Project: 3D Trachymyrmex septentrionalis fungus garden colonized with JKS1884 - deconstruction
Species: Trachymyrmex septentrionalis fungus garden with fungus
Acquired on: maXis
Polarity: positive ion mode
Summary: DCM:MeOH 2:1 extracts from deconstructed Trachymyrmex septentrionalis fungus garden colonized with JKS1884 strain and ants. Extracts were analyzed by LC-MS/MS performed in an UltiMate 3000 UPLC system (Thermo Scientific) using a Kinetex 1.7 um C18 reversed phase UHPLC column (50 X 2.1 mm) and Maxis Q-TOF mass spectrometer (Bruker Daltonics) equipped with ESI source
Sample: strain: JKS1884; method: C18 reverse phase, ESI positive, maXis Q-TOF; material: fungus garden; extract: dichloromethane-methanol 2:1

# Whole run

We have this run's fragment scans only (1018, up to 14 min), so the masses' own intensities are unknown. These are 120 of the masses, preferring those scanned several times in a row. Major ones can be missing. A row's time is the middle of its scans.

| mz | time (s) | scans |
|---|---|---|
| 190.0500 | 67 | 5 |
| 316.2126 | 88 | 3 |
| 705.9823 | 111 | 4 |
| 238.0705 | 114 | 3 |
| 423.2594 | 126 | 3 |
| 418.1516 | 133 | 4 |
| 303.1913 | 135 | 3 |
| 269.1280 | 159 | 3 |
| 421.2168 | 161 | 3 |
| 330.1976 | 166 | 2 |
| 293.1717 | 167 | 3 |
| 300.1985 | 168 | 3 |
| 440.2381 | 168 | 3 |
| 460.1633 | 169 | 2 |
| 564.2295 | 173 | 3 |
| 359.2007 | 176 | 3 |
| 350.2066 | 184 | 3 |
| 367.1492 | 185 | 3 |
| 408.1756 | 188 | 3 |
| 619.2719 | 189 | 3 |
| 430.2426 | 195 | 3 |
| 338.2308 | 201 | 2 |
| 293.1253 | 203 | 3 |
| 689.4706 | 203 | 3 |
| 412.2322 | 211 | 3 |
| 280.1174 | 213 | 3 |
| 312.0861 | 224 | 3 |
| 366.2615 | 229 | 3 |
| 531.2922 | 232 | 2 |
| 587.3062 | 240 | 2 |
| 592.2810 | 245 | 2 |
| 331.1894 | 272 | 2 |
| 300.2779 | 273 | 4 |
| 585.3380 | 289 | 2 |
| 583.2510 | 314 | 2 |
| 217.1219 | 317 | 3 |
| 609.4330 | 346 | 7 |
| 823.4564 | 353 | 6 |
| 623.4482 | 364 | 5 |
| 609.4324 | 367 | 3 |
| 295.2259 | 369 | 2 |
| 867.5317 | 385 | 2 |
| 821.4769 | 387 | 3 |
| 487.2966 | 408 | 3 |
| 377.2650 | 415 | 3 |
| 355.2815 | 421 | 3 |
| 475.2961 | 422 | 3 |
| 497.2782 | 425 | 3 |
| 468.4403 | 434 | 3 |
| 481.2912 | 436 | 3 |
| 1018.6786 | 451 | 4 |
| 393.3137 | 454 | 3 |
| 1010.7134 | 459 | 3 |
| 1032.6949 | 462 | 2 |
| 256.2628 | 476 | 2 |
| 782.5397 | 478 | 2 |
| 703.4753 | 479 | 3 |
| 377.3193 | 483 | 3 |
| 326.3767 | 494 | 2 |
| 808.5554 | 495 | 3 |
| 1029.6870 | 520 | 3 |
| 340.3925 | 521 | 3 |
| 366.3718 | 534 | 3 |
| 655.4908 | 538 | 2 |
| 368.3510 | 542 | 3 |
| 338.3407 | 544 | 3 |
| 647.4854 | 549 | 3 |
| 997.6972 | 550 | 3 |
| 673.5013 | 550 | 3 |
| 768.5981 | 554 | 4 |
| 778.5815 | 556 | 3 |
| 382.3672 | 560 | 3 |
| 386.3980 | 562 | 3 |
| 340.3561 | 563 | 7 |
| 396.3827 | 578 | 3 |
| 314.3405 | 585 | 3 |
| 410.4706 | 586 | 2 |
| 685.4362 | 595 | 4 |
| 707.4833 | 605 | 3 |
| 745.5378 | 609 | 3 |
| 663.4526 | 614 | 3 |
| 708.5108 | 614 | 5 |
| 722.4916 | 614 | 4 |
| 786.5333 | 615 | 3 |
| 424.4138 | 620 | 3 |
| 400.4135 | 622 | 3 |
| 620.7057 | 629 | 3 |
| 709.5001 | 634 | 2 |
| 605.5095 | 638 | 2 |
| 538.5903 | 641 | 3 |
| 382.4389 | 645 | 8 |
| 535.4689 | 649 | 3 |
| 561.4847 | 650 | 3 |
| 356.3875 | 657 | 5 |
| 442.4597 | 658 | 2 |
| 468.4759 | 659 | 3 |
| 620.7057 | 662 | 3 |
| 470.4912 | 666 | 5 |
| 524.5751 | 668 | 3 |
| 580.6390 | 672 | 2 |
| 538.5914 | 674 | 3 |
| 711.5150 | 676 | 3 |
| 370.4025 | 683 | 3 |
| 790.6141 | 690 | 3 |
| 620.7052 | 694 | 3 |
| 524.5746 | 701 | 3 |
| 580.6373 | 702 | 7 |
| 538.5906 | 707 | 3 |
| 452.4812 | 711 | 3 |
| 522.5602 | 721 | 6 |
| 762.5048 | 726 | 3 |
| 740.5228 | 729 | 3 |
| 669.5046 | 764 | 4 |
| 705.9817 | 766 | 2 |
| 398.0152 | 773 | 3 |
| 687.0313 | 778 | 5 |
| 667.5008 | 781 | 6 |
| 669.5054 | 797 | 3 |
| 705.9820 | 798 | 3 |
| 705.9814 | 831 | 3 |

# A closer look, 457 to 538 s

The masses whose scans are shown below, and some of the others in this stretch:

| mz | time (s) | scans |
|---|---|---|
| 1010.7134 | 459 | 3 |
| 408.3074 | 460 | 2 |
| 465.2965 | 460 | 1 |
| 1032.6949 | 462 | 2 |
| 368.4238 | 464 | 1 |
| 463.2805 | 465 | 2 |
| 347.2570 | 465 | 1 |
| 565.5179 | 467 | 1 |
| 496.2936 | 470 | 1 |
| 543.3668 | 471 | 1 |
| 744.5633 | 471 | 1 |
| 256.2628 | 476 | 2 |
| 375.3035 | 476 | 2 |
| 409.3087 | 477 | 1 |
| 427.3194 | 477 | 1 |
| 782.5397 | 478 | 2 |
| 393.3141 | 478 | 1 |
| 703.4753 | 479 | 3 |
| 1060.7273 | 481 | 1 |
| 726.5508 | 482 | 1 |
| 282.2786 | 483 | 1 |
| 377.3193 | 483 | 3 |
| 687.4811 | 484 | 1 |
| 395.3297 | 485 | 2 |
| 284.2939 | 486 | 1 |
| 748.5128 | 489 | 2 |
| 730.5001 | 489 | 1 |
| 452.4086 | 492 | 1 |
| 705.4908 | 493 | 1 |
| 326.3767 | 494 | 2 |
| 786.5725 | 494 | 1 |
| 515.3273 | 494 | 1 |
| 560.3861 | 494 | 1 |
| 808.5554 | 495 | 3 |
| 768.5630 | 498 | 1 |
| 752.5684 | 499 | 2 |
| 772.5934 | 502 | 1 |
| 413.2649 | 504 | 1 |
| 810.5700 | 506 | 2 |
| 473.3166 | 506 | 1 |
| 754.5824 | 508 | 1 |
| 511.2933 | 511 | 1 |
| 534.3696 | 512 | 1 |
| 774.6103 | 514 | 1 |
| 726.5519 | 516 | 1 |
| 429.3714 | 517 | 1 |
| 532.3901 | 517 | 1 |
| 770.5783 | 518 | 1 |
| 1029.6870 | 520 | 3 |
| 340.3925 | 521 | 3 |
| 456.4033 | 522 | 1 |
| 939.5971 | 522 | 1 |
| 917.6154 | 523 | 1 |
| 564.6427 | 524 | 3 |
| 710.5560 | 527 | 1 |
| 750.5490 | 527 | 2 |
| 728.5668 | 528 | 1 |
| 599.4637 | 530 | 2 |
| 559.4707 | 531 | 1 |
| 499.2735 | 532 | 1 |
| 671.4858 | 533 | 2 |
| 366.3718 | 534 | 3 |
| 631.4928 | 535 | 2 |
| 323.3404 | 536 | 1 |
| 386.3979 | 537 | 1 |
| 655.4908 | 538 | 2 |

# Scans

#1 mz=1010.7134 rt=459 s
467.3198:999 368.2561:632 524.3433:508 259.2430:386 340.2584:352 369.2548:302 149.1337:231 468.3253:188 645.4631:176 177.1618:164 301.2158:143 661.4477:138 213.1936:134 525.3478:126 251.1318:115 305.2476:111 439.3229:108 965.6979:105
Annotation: Losses from the precursor: CH3NO to 965.6979. Small ions: 149.1337 C11H17+.

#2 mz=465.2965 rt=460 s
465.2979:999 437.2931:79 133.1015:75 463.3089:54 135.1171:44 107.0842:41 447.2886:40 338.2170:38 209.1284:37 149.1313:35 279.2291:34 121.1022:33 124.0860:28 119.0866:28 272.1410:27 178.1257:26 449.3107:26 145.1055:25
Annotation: Losses from the precursor: H2O to 447.2886. Small ions: 135.1171 C10H15+, 133.1015 C10H13+, 121.1022 C9H13+, 119.0866 C9H11+.

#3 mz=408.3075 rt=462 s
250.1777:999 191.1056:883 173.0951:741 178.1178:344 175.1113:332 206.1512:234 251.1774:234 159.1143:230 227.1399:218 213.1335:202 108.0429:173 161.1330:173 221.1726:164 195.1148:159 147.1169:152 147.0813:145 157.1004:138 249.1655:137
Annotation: Ion formula probably C22H43NNaO4+. A better scan would help confirm this.
Assigned peaks:
108.0429 C4H7NNaO+
147.0813 C10H11O+
147.1169 C11H15+
161.1330 C12H17+
175.1113 C12H15O+
191.1056 C10H16NaO2+
206.1512 C11H21NNaO+
250.1777 C13H25NNaO2+

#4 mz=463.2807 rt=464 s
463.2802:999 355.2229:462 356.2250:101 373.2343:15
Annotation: Ion formula probably C28H40NaO4+. A better scan would help confirm this.

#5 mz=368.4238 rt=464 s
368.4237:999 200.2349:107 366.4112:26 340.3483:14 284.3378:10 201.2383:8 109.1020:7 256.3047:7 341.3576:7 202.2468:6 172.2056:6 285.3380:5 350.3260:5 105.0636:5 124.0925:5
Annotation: Composition C25H54N+; not identified further. A better scan would help confirm this.

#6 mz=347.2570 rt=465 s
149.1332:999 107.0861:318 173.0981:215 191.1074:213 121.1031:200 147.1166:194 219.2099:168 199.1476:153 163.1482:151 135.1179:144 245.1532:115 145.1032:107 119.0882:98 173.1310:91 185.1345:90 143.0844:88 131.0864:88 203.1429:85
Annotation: Ion C22H35O3+, likely [M+H]+ of C22H34O3; structure open.
Candidates for C22H34O3 [M+H]+, with the chance of each:
Volemolide, COC12CCC3(C)C(CCC3C(C)C=CC(C)C(C)C)C1=CC(=O)O2 (35%)
COC(=O)C1=CC(=O)CCC2(C)C1CCC2C(C)C=CC(C)C(C)C (5%)
Demethylincisterol A4, CCC(C=CC(C)C1CCC2C3=CC(=O)OC3(O)CCC21C)C(C)C (3%)
not listed (57%)
Assigned peaks:
107.0861 C8H11+
131.0864 C10H11+
135.1179 C10H15+
147.1166 C11H15+
149.1332 C11H17+
163.1482 C12H19+
191.1074 C12H15O2+
199.1476 C15H19+
203.1429 C14H19O+
219.2099 C16H27+
245.1532 C16H21O2+

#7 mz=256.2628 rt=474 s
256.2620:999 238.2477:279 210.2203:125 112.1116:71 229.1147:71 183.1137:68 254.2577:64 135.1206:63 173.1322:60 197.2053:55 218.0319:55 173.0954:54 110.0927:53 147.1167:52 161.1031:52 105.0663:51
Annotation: Small ions: 112.1116 C7H14N+.

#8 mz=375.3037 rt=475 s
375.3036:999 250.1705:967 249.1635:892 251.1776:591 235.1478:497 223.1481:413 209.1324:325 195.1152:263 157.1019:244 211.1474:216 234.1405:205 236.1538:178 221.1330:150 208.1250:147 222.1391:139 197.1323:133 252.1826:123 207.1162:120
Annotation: Ion formula probably C28H39+. A better scan would help confirm this.
Assigned peaks:
157.1019 C12H13+
197.1323 C15H17+
207.1162 C16H15+
208.1250 C16H16+•
209.1324 C16H17+
211.1474 C16H19+
221.1330 C17H17+
223.1481 C17H19+
234.1405 C18H18+•
235.1478 C18H19+
249.1635 C19H21+
375.3036 C28H39+ (precursor)

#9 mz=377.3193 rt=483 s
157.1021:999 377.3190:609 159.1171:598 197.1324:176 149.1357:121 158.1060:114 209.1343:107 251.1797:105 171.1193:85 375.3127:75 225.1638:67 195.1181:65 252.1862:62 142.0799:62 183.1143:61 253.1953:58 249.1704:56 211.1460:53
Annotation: Ion formula probably C28H41+.
Assigned peaks:
157.1021 C12H13+
159.1171 C12H15+
195.1181 C15H15+
197.1324 C15H17+
225.1638 C17H21+
251.1797 C19H23+
253.1953 C19H25+

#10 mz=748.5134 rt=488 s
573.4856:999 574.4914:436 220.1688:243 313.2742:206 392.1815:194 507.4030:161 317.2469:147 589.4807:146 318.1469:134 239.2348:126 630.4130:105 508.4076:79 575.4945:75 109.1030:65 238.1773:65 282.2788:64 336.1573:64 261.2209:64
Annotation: Ion C39H75NO10P+, likely [M+H]+ of C39H74NO10P; structure open.
Assigned peaks:
220.1688 C14H22NO+
261.2209 C18H29O+
282.2788 C18H36NO+
313.2742 C19H37O3+
317.2469 C21H33O2+
318.1469 C14H25NO5P+
336.1573 C14H27NO6P+
507.4030 C31H55O5+
573.4856 C37H65O4+
589.4807 C37H65O5+
630.4130 C33H61NO8P+

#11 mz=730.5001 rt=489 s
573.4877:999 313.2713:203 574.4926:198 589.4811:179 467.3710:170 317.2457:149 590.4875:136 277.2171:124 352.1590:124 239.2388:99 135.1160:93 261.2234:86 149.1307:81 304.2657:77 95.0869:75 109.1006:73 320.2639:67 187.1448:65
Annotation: Comes out with scan 10, and the two masses fit one molecule, C39H74NO10P, as [M+H]+ there and [M+H-H2O]+ here. That would make the ion C39H73NO9P+.
Assigned peaks:
109.1006 C8H13+
277.2171 C18H29O2+
304.2657 C20H34NO+
573.4877 C37H65O4+
589.4811 C37H65O5+

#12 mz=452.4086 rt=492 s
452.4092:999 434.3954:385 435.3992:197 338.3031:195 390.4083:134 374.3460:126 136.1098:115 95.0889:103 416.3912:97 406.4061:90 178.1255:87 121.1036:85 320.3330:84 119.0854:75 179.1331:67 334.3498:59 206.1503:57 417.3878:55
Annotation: Ion formula probably C28H54NO3+.

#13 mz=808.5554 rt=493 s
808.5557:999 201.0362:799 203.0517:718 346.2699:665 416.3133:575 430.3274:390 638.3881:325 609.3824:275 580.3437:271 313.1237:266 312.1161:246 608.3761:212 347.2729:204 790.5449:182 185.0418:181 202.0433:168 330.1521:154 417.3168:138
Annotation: A weak lead: HexCer 37:3;O5, C43H79NO11, [M+Na]+.
Assigned peaks:
185.0418 C6H10NaO5+
201.0362 C6H10NaO6+
312.1161 C22H16O2+•
313.1237 C22H17O2+
330.1521 C13H25NNaO7+
416.3133 C24H43NNaO3+
580.3437 C29H51NNaO9+
608.3761 C31H55NNaO9+
609.3824 C31H56NNaO9+•
638.3881 C32H57NNaO10+
790.5449 C43H77NNaO10+ (H2O lost)
808.5557 C43H79NNaO11+ (precursor)

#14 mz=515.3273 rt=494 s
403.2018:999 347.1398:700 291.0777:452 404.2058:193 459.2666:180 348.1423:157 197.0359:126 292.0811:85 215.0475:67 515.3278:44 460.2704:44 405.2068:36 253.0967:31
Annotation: Ion C31H48O4P+, likely [M+H]+ of C31H47O4P; structure open.
Candidates for C31H47O4P [M+H]+, with the chance of each:
CC(=O)CP(=O)(Oc1ccc(C(C)(C)C)cc1C(C)(C)C)Oc1ccc(C(C)(C)C)cc1C(C)(C)C (in silico) (6%)
CC(C)(C)c1cc2c(c(C(C)(C)C)c1)OP(=O)(O)Oc1c(cc(C(C)(C)C)cc1C(C)(C)C)CCC2 (6%)
not listed (88%)
Assigned peaks:
197.0359 C9H10O3P+
215.0475 C9H12O4P+
291.0777 C15H16O4P+
347.1398 C19H24O4P+
403.2018 C23H32O4P+
459.2666 C27H40O4P+ (C4H8 lost)
515.3278 C31H48O4P+ (precursor)

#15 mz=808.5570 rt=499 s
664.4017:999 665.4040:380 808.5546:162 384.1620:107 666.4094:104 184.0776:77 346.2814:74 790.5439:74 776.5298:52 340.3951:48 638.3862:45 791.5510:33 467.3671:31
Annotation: A weak lead: HexCer 37:3;O5, C43H79NO11, [M+Na]+. A better scan would help confirm this.
Assigned peaks:
340.3951 C23H50N+
638.3862 C32H57NNaO10+
664.4017 C34H59NNaO10+
776.5298 C42H75NNaO10+ (CH4O lost)
790.5439 C43H77NNaO10+ (H2O lost)
808.5546 C43H79NNaO11+ (precursor)

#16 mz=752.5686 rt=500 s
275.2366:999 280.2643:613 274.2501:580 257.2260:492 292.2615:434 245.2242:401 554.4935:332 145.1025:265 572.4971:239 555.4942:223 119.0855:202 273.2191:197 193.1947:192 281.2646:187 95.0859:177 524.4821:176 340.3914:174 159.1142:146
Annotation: Probably HexCer 37:4;O3, C43H77NO9, as [M+H]+.
Assigned peaks:
95.0859 C7H11+
119.0855 C9H11+
193.1947 C14H25+
257.2260 C19H29+
275.2366 C19H31O+
280.2643 C18H34NO+
524.4821 C36H62NO+
554.4935 C37H64NO2+
555.4942 C41H63+
572.4971 C41H64O+•

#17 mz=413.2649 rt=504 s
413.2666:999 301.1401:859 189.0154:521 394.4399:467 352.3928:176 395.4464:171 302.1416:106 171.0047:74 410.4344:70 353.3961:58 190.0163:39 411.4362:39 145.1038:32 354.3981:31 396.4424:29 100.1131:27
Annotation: [M+Na]+ of C24H38O4; a weak lead is Dioctyl Phthalate, CCCCCCCCOC(=O)c1ccccc1C(=O)OCCCCCCCC or something close to it.
Assigned peaks:
189.0154 C8H6NaO4+
301.1401 C16H22NaO4+
413.2666 C24H38NaO4+ (precursor)

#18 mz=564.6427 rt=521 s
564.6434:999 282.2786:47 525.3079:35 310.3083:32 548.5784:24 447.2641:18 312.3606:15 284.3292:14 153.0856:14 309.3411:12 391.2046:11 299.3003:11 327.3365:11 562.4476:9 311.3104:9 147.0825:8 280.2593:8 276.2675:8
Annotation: Ion formula probably C39H82N+.

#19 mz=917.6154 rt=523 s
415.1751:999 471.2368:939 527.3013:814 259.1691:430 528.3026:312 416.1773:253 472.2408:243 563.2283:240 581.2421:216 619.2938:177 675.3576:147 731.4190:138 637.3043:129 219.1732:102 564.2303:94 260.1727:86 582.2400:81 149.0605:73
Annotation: Likely CC(C)(C)c1cc(CCC(=O)OCC(CO)(COC(=O)CCc2cc(C(C)(C)C)c(O)c(C(C)(C)C)c2)COC(=O)CCc2cc(C(C)(C)C)c(O)c(C(C)(C)C)c2)cc(C(C)(C)C)c1O (C56H84O10, [M+H]+).
Candidates for C56H84O10 [M+H]+, with the chance of each:
CC(C)(C)c1cc(CCC(=O)OCC(CO)(COC(=O)CCc2cc(C(C)(C)C)c(O)c(C(C)(C)C)c2)COC(=O)CCc2cc(C(C)(C)C)c(O)c(C(C)(C)C)c2)cc(C(C)(C)C)c1O (72%)
not listed (28%)
Assigned peaks:
149.0605 C9H9O2+
259.1691 C17H23O2+
415.1751 C23H27O7+
471.2368 C27H35O7+
527.3013 C31H43O7+
563.2283 C32H35O9+
581.2421 C32H37O10+
619.2938 C36H43O9+
637.3043 C36H45O10+
675.3576 C40H51O9+
731.4190 C44H59O9+

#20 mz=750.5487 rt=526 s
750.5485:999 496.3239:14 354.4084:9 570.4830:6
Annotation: Ion C41H77NNaO9+, likely [M+Na]+ of C41H77NO9; structure open. Class: Sphingolipids. A better scan would help confirm this.
Assigned peaks:
354.4084 C24H52N+
496.3239 C25H47NNaO7+
750.5485 C41H77NNaO9+ (precursor)

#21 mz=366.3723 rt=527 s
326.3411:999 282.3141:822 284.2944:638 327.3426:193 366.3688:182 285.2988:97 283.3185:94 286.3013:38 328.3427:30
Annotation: A weak lead: FA 24:1 amide, C24H47NO, [M+H]+. A better scan would help confirm this.
Assigned peaks:
284.2944 C18H38NO+ (C6H10 lost)
326.3411 C21H44NO+ (C3H4 lost)

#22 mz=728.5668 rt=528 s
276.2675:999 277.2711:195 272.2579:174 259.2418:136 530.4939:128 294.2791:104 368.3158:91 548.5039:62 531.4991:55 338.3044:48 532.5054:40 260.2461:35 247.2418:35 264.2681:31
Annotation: Elutes with scan 20, and together they fit one molecule, C41H77NO9, as [M+Na]+ there and [M+H]+ here. [M+H]+ of HexCer 35:2;O3, C41H77NO9.
Assigned peaks:
259.2418 C19H31+
272.2579 C16H34NO2+
276.2675 C19H34N+
294.2791 C19H36NO+
338.3044 C21H40NO2+
368.3158 C22H42NO3+
530.4939 C35H64NO2+
548.5039 C35H66NO3+

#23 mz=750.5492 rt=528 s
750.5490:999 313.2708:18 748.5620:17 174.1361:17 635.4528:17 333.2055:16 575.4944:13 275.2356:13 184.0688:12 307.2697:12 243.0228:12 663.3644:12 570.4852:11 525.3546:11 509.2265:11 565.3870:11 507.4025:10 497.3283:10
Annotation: Elutes with scan 22, and together they fit one molecule, C41H77NO9, as [M+H]+ there and [M+Na]+ here. The ion is then C41H77NNaO9+.

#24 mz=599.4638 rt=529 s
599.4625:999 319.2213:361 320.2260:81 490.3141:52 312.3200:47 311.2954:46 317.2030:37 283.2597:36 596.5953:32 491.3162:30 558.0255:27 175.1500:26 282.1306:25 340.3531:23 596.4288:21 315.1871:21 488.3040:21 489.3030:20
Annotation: Ion formula probably C36H64NaO5+. A better scan would help confirm this.

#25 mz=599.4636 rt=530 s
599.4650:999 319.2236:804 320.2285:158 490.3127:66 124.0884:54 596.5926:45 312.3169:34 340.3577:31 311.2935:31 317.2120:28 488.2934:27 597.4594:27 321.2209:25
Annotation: Ion C36H64NaO5+, likely [M+Na]+ of C36H64O5; structure open. A better scan would help confirm this.
Assigned peaks:
319.2236 C18H32NaO3+
599.4650 C36H64NaO5+ (precursor)

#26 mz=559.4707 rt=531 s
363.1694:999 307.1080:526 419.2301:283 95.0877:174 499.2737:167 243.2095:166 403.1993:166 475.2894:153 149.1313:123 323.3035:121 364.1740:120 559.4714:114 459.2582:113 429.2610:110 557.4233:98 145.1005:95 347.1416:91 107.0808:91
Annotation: Ion formula probably C36H63O4+. Some main peaks are unassigned, so the spectrum may be mixed.

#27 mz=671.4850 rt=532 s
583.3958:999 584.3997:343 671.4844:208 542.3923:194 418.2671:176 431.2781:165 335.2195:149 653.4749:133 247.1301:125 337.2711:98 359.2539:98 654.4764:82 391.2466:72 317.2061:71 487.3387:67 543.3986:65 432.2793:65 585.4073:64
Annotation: Losses from the precursor: H2O to 653.4749.

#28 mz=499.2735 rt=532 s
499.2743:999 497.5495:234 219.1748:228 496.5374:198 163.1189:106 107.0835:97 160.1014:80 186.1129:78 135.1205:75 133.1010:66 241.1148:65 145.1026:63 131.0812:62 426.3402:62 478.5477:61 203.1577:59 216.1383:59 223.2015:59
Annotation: Small ions: 133.1010 C10H13+, 131.0812 C5H11N2O2+.

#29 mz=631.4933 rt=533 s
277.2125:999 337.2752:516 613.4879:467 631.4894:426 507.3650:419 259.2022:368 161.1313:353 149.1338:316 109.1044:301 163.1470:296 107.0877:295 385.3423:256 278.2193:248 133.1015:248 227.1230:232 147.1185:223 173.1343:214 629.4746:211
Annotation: Composition C39H67O6+; not identified further. A better scan would help confirm this.

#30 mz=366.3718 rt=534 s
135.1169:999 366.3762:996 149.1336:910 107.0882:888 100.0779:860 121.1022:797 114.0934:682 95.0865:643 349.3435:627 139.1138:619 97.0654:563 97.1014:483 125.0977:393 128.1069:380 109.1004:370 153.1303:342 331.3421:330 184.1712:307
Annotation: Ion formula probably C24H48NO+. A better scan would help confirm this.

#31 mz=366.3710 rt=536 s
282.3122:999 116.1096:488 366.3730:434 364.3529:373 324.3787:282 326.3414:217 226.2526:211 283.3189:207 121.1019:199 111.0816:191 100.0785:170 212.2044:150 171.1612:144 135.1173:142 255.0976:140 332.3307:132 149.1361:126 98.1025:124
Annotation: Composition C24H48NO+; not identified further. A better scan would help confirm this. Some main peaks are unassigned, so the spectrum may be mixed.

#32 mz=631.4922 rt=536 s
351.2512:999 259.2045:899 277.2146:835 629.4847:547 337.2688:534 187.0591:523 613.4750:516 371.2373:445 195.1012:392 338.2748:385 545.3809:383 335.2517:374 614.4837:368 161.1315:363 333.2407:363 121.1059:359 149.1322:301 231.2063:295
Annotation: Composition C39H67O6+; not identified further. A better scan would help confirm this.

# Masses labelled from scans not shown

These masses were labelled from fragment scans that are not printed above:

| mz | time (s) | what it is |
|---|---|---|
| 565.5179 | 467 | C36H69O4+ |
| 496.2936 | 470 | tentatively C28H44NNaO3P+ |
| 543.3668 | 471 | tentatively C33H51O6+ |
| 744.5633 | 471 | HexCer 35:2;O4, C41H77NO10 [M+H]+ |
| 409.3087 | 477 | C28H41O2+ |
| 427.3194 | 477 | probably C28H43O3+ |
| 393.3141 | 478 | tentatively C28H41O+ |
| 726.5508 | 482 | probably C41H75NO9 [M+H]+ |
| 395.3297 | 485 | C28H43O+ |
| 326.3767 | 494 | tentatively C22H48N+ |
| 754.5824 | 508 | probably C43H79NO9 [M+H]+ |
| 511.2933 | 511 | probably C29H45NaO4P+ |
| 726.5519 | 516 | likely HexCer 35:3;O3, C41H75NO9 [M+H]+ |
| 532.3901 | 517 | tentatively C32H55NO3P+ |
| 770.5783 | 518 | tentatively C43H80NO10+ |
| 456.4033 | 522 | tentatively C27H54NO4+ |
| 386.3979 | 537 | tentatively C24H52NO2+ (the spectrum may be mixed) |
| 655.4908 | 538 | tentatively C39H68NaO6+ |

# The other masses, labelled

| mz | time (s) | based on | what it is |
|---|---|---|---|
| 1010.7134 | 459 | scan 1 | unassigned |
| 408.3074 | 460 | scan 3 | tentatively C22H43NNaO4+ |
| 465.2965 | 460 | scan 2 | unassigned |
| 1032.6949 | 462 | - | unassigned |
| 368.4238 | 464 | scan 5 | probably C25H54N+ |
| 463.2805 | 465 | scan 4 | tentatively C28H40NaO4+ |
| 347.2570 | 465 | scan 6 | probably C22H34O3 [M+H]+ |
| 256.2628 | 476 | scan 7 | unassigned |
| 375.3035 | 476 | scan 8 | tentatively C28H39+ |
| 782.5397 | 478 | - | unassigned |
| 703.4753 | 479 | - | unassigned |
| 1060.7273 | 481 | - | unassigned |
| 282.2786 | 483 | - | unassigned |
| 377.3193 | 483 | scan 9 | tentatively C28H41+ |
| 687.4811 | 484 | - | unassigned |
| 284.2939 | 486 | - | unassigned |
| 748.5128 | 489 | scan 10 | probably C39H74NO10P [M+H]+ |
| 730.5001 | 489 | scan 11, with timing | probably [M+H-H2O]+ of the molecule that gives 748.5128 (C39H74NO10P) |
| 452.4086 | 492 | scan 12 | tentatively C28H54NO3+ |
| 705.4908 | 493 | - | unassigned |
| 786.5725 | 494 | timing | probably [M+H]+ of the molecule that gives 808.5554 (tentatively HexCer 37:3;O5) |
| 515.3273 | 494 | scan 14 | probably C31H47O4P [M+H]+ |
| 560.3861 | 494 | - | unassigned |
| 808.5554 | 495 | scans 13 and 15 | tentatively HexCer 37:3;O5, C43H79NO11 [M+Na]+ |
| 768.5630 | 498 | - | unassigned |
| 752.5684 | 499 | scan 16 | likely HexCer 37:4;O3, C43H77NO9 [M+H]+ |
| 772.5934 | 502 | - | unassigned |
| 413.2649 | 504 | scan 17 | tentatively Dioctyl Phthalate or an isomer, C24H38O4 [M+Na]+, usually a lab contaminant |
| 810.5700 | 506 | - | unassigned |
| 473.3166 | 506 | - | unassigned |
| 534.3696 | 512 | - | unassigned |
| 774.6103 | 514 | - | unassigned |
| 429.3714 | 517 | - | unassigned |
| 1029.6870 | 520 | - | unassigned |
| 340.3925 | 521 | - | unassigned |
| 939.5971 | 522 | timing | probably [M+Na]+ of the molecule that gives 917.6154 (C56H84O10), usually a lab contaminant |
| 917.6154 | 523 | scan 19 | likely CC(C)(C)c1cc(CCC(=O)OCC(CO)(COC(=O)CCc2cc(C(C)(C)C)c(O)c(C(C)(C)C)c2)COC(=O)CCc2cc(C(C)(C)C)c(O)c(C(C)(C)C)c2)cc(C(C)(C)C)c1O, C56H84O10 [M+H]+, usually a lab contaminant |
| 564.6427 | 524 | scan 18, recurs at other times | tentatively C39H82N+ (perhaps background, or a peak's tail) |
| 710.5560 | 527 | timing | probably [M+H-H2O]+ of the molecule that gives 728.5668 (HexCer 35:2;O3) |
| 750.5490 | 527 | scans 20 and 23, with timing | probably [M+Na]+ of the molecule that gives 728.5668 (HexCer 35:2;O3) |
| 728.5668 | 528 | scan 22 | HexCer 35:2;O3, C41H77NO9 [M+H]+ |
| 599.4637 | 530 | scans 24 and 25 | probably C36H64O5 [M+Na]+ |
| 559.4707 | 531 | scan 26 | tentatively C36H63O4+ (the spectrum may be mixed) |
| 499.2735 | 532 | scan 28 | unassigned |
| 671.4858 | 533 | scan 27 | unassigned |
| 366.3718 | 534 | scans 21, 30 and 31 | tentatively FA 24:1 amide, C24H47NO [M+H]+, usually a lab contaminant |
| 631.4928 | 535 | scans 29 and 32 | probably C39H67O6+ |
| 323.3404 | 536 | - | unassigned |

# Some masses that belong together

- At 489 s, 2 masses probably come from one molecule, C39H74NO10P: 748.5128 [M+H]+ and 730.5001 [M+H-H2O]+.
- At 495 s, 2 masses probably come from one molecule, tentatively HexCer 37:3;O5 (C43H79NO11): 808.5554 [M+Na]+ and 786.5725 [M+H]+.
- At 523 s, 2 masses probably come from one molecule, likely CC(C)(C)c1cc(CCC(=O)OCC(CO)(COC(=O)CCc2cc(C(C)(C)C)c(O)c(C(C)(C)C)c2)COC(=O)CCc2cc(C(C)(C)C)c(O)c(C(C)(C)C)c2)cc(C(C)(C)C)c1O (C56H84O10), usually a lab contaminant: 917.6154 [M+H]+ and 939.5971 [M+Na]+.
- At 528 s, 3 masses probably come from one molecule, HexCer 35:2;O3 (C41H77NO9): 728.5668 [M+H]+, 750.5490 [M+Na]+ and 710.5560 [M+H-H2O]+.